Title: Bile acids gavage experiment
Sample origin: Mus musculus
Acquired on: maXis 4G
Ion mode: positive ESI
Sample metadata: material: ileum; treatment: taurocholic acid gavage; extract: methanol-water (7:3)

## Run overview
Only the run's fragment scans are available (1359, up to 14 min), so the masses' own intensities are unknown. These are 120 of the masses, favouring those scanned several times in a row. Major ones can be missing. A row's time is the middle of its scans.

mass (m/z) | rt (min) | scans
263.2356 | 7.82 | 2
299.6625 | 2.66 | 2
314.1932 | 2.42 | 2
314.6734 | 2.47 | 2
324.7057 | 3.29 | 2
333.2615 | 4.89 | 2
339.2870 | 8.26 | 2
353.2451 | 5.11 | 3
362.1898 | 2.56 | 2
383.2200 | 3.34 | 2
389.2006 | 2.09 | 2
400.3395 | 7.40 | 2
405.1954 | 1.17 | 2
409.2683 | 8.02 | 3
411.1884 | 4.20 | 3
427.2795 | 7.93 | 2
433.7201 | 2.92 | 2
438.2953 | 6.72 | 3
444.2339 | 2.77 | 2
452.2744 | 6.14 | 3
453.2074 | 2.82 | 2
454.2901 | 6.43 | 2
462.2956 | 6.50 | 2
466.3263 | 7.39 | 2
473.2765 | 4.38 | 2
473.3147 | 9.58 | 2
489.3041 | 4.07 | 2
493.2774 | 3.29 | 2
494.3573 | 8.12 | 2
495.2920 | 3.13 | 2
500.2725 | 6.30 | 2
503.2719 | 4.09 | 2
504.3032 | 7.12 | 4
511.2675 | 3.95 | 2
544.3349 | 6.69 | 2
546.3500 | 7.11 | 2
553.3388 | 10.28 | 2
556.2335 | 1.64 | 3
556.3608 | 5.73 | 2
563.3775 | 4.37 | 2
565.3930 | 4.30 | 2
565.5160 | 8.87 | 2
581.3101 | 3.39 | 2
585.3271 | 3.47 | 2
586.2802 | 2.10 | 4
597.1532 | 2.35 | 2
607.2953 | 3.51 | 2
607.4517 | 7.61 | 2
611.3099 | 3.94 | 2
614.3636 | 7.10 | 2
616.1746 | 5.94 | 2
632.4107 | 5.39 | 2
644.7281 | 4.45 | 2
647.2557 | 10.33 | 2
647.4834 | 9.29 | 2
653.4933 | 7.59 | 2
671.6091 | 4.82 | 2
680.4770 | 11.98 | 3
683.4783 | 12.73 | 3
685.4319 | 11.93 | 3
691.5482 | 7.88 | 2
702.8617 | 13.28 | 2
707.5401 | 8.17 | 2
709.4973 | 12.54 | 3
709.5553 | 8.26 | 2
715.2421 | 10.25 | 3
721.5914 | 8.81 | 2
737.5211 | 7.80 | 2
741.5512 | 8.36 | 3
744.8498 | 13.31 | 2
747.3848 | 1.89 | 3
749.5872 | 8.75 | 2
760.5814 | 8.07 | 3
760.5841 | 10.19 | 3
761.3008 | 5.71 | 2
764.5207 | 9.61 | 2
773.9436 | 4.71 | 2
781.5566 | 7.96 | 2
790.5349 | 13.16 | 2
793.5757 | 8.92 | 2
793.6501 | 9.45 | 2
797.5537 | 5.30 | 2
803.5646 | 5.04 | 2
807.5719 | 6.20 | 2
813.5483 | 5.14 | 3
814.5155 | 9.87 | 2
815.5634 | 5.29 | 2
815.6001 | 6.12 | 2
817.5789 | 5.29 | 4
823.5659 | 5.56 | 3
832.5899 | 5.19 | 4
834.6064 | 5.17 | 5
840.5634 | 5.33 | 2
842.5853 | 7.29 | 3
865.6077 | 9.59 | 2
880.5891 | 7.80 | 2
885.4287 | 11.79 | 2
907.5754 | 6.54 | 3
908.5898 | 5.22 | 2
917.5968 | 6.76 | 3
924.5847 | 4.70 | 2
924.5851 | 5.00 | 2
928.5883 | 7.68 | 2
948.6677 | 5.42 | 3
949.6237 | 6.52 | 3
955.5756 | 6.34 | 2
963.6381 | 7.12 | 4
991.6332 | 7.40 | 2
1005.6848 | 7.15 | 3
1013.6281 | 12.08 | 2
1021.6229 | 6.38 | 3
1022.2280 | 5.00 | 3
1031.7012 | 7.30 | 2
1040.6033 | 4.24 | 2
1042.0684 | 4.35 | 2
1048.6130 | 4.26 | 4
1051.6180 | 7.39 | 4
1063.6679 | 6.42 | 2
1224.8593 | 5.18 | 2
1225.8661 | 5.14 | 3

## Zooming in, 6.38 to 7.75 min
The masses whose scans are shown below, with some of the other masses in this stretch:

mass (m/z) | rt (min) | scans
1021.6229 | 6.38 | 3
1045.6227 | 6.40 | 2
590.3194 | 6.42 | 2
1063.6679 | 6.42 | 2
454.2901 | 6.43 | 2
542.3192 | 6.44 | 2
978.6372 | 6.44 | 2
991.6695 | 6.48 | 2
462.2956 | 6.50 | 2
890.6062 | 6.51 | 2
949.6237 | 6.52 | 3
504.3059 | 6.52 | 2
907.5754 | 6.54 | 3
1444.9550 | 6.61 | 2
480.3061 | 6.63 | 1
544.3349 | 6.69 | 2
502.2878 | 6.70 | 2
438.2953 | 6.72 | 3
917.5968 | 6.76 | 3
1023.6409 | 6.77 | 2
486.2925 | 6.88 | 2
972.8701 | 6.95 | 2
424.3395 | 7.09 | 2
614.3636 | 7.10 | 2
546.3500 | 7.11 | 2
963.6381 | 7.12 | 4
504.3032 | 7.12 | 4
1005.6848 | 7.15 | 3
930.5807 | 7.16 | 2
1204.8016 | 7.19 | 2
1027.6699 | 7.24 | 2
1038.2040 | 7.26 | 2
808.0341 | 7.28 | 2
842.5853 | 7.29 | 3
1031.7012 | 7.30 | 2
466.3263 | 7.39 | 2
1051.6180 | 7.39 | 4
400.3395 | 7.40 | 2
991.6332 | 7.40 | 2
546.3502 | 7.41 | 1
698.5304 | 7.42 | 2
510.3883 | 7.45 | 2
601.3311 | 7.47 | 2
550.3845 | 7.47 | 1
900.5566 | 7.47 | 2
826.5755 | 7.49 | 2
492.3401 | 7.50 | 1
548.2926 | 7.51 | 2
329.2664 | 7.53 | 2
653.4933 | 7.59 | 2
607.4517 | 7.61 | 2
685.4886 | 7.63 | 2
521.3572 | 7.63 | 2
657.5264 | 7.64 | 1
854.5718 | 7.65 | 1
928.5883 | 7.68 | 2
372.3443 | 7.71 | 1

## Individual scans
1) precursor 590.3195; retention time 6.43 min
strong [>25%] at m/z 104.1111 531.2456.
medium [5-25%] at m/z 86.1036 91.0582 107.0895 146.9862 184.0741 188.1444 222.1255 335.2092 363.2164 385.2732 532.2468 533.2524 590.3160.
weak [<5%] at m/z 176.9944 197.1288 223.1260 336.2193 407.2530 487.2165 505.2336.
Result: Ion formula C30H50NNaO7P+; adduct and structure open.

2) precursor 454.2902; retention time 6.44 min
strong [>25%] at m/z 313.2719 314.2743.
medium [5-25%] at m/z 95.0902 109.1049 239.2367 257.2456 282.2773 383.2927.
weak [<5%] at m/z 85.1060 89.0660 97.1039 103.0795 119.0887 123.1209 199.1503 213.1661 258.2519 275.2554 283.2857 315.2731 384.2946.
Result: Fragments are those of a lysophosphatidylethanolamine. Mass fits LPE 16:0, C21H44NO7P, as [M+H]+. Branching and the place of the chain on the backbone are not determined.
Fragment ions:
  239.2367: C16H31O+
  383.2927: C19H44O5P+ (loss of C2HNO2)

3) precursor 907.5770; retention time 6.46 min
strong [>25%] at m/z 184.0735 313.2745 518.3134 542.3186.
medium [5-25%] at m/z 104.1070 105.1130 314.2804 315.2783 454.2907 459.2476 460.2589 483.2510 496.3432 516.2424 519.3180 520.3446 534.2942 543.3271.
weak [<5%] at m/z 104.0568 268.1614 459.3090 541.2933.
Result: Ion formula probably C42H89N2O14P2+. This scan alone may not settle the call.
Fragment ions:
  104.1070: C5H14NO+
  184.0735: C5H15NO4P+
  313.2745: C19H37O3+
  460.2589: C19H44NO7P2+
  496.3432: C31H46NO4+
  534.2942: C22H50NO9P2+
  543.3271: C25H52O10P+

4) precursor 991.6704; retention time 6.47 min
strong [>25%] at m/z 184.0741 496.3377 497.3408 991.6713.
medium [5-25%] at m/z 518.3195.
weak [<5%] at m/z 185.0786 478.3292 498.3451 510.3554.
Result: Ion formula C48H101N2O14P2+; adduct and structure open. Likely class: Glycerophospholipids.
Fragment ions:
  184.0741: C5H15NO4P+
  991.6713: C48H101N2O14P2+ (precursor)

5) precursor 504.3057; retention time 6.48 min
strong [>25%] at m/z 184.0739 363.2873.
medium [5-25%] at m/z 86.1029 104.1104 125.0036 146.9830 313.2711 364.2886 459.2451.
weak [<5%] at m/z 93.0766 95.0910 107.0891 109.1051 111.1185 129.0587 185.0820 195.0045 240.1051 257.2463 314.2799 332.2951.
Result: Ion formula probably C25H47NO7P+. This scan alone may not settle the call.
Fragment ions:
  184.0739: C5H15NO4P+

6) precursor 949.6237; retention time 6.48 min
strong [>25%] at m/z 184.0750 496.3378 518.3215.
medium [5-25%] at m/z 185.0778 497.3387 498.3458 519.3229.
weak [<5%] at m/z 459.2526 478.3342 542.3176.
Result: Ion formula probably C52H90N2O11P+. Another ion of the same compound would help confirm this.
Fragment ions:
  184.0750: C12H10NO+
  496.3378: C24H51NO7P+

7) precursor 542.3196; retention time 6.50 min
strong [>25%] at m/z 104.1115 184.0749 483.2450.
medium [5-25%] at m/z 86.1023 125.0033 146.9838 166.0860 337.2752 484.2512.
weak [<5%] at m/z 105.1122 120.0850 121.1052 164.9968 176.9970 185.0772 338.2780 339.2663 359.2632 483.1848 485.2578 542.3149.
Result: Ion formula C26H50NNaO7P+; adduct and structure open. This scan alone may not settle the call.

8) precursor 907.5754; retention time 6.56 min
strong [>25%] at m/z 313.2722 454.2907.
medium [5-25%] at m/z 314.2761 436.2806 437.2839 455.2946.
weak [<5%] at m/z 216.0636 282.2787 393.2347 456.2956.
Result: Ion formula C42H89N2O14P2+; adduct and structure open. Likely class: Glycerophospholipids.
Fragment ions:
  436.2806: C21H43NO6P+

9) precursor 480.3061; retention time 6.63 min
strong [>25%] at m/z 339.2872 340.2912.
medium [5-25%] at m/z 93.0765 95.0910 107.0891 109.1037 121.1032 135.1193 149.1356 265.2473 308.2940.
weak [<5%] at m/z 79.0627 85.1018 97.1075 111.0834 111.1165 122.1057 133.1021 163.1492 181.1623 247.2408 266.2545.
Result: LPE 18:1, C23H46NO7P, [M+H]+; lysophosphatidylethanolamine by its class-specific fragments.
Fragment ions:
  308.2940: C20H38NO+ (loss of C3H9O6P)

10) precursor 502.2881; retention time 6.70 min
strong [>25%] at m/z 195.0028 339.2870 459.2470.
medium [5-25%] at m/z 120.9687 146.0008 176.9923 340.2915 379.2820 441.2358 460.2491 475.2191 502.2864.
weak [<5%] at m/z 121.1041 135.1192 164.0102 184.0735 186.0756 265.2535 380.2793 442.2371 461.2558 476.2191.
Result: Elutes with scan 9, and together they fit one molecule, C23H46NO7P, as [M+H]+ there and [M+Na]+ here. C23H46NO7P, seen as [M+Na]+: LPE 18:1. Class: lysophosphatidylethanolamine.
Fragment ions:
  120.9687: C2H2O4P+
  146.0008: C4H5NO3P+
  176.9923: C3H7NaO5P+
  195.0028: C3H9NaO6P+
  339.2870: C19H40NaO3+ (loss of C4H6NO4P)
  379.2820: C21H40NaO4+ (loss of C2H6NO3P)
  441.2358: C21H39NaO6P+ (loss of C2H7NO)
  459.2470: C21H41NaO7P+ (loss of C2H5N)
  502.2864: C23H46NNaO7P+ (precursor)

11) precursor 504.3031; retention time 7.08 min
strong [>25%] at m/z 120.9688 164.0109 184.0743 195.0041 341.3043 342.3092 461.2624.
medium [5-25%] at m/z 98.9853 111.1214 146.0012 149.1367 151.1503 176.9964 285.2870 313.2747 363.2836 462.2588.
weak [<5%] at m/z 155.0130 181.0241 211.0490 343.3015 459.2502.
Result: Ion formula C23H48NNaO7P+; adduct and structure open.
Fragment ions:
  98.9853: H4O4P+
  120.9688: C2H2O4P+
  146.0012: C4H5NO3P+
  181.0241: C3H11NaO5P+
  195.0041: C3H9NaO6P+
  313.2747: C19H37O3+ (loss of C4H11NNaO4P)
  341.3043: C21H41O3+ (loss of C2H7NNaO4P)
  459.2502: C21H41NaO7P+ (loss of C2H7N)
  461.2624: C21H43NaO7P+ (loss of C2H5N)
  462.2588: C20H42NNaO7P+ (loss of C3H6)

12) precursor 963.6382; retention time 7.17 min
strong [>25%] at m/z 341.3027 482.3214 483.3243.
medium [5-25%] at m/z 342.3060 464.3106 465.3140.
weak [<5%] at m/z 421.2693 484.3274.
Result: Ion formula C46H97N2O14P2+; adduct and structure open. Likely class: Glycerophospholipids.

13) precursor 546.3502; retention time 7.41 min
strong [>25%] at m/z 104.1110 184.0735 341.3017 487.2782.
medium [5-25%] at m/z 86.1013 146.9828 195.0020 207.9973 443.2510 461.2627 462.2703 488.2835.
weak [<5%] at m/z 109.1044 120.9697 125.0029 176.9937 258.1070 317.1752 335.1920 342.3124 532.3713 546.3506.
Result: Ion formula C26H54NNaO7P+; adduct and structure open. Likely class: Glycerophospholipids.
Fragment ions:
  146.9828: C2H5NaO4P+
  207.9973: C3H8NNaO6P+
  461.2627: C21H43NaO7P+ (loss of C5H11N)
  487.2782: C23H45NaO7P+ (loss of C3H9N)
  546.3506: C26H54NNaO7P+ (precursor)

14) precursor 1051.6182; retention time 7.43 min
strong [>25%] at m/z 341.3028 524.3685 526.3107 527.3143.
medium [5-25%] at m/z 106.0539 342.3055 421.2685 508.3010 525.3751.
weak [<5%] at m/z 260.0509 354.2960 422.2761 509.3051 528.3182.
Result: Ion formula probably C48H97N2O18P2+. This scan alone may not settle the call. Much of the strong signal is not assigned to this ion.

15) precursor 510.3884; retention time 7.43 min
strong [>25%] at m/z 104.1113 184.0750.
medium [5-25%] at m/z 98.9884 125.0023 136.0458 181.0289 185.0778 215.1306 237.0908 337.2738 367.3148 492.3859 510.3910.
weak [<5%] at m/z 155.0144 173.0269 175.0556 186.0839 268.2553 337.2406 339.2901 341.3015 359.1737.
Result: Ion formula C26H57NO6P+; adduct and structure open.

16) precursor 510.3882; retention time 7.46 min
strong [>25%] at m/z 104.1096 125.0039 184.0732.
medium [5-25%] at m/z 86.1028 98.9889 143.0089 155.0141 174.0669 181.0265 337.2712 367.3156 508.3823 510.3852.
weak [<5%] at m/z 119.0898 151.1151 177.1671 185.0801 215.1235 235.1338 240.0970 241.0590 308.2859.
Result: Ion C26H57NO6P+, likely [M+H]+ of C26H56NO6P; structure open. Likely class: Glycerophospholipids.
Fragment ions:
  181.0265: C5H10O5P+
  184.0732: C5H15NO4P+
  235.1338: C14H19O3+

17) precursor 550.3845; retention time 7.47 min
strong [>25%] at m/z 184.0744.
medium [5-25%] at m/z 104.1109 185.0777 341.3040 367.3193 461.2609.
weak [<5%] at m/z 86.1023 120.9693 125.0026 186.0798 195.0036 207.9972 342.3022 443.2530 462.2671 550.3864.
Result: [M+H]+ of LPC 20:1, C28H56NO7P.
Fragment ions:
  184.0744: C5H15NO4P+
  341.3040: C21H41O3+
  367.3193: C23H43O3+ (loss of C5H14NO4P)
  550.3864: C28H57NO7P+ (precursor)

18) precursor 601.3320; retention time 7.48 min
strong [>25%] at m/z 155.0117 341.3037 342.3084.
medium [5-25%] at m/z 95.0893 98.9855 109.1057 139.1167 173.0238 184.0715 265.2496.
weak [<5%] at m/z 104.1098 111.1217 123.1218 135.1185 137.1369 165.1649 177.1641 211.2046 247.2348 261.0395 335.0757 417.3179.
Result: Likely the lipid LPI 18:0 (C27H53O12P, [M+H]+). This scan alone may not settle the call.
Fragment ions:
  165.1649: C12H21+
  261.0395: C13H9O6+
  341.3037: C21H41O3+

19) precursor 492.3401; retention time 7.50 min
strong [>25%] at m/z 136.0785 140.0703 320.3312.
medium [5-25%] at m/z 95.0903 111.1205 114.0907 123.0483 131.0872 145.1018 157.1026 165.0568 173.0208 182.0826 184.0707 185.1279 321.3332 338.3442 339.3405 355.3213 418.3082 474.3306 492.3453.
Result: Ion formula probably C25H51NO6P+. This scan alone may not settle the call.
Fragment ions:
  114.0907: C6H12NO+
  140.0703: C7H10NO2+
  145.1018: C11H13+
  173.0208: C3H10O6P+
  320.3312: C22H42N+ (loss of C3H9O6P)
  355.3213: C22H43O3+ (loss of C3H8NO3P)
  418.3082: C22H45NO4P+ (loss of C3H6O2)
  492.3453: C25H51NO6P+ (precursor)

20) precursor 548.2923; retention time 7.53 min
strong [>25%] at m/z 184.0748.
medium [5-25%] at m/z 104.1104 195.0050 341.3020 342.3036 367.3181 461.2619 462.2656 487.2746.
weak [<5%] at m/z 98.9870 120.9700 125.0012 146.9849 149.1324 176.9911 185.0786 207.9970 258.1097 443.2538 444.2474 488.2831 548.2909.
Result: Ion formula probably C24H48NNaO9P+.

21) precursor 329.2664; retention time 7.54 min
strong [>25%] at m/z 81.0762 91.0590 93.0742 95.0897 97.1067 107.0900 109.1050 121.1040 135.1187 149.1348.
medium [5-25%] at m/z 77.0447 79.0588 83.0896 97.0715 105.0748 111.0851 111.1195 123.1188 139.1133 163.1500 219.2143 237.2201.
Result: Ion formula probably C19H37O4+. This spectrum alone may not be enough to confirm it. Much of the strong signal is not assigned to this ion.

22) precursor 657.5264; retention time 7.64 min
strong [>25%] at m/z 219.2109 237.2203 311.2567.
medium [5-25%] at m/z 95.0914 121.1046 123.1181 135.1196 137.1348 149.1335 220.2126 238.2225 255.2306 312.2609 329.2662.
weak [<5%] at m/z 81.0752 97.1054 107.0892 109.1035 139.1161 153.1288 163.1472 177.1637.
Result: Ion formula C38H73O8+; adduct and structure open. Likely class: Glycerolipids.
Fragment ions:
  149.1335: C11H17+
  219.2109: C16H27+
  237.2203: C16H29O+
  311.2567: C19H35O3+

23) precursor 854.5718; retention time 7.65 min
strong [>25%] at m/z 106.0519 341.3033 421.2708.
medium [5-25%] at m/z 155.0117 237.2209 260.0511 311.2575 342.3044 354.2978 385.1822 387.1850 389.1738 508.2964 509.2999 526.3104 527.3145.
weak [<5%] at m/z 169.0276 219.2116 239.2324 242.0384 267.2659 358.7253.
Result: Ion formula probably C43H85NO13P+.

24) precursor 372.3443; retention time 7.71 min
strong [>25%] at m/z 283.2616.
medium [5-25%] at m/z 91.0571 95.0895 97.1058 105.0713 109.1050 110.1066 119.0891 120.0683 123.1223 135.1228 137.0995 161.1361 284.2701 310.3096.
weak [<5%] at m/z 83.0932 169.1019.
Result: Ion formula probably C22H46NO3+.

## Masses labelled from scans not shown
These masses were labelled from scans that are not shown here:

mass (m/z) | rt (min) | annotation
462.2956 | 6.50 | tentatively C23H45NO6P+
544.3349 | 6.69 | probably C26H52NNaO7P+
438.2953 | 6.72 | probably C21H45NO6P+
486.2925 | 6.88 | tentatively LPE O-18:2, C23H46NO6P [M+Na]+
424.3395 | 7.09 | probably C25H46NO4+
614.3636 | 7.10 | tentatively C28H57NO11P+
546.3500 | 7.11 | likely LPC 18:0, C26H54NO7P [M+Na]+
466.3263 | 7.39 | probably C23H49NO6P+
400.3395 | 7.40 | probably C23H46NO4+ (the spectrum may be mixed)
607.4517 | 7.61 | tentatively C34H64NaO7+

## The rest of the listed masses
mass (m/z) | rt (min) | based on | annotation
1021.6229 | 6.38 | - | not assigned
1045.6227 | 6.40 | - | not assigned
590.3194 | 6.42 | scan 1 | probably C30H50NNaO7P+
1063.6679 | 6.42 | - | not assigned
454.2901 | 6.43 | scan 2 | LPE 16:0, C21H44NO7P [M+H]+
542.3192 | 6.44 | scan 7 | probably C26H50NNaO7P+
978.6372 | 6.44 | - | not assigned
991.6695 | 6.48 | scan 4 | C48H101N2O14P2+
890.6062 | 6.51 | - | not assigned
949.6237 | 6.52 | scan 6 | tentatively C52H90N2O11P+
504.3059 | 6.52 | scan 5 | tentatively C25H47NO7P+
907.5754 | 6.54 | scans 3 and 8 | tentatively C42H89N2O14P2+
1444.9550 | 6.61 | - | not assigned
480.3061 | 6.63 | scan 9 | LPE 18:1, C23H46NO7P [M+H]+
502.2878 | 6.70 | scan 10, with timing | probably [M+Na]+ of the molecule that gives 480.3061 (LPE 18:1)
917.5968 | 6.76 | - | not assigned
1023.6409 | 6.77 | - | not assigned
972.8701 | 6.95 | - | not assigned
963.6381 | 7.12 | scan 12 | C46H97N2O14P2+
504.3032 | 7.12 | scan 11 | C23H48NNaO7P+
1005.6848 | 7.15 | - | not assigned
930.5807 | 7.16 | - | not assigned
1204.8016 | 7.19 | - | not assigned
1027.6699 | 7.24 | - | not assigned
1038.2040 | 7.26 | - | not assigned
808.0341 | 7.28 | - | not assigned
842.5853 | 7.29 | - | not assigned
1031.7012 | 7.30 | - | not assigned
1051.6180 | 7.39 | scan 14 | tentatively C48H97N2O18P2+ (the spectrum may be mixed)
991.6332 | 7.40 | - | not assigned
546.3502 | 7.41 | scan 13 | C26H54NNaO7P+
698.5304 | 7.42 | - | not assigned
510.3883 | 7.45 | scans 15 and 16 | probably C26H56NO6P [M+H]+
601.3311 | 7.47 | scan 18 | likely LPI 18:0, C27H53O12P [M+H]+
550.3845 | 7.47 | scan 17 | LPC 20:1, C28H56NO7P [M+H]+
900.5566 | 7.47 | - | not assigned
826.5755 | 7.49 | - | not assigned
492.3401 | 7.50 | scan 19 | tentatively C25H51NO6P+
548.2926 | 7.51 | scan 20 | tentatively C24H48NNaO9P+
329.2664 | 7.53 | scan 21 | tentatively C19H37O4+ (the spectrum may be mixed)
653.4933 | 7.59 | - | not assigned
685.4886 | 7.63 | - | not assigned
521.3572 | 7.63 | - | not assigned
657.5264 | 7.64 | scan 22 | C38H73O8+
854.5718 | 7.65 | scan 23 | tentatively C43H85NO13P+
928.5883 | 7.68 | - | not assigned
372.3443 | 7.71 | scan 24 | tentatively C22H46NO3+

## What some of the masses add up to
- At 6.63 min, 2 masses probably come from one molecule, LPE 18:1 (C23H46NO7P): 480.3061 [M+H]+ and 502.2878 [M+Na]+.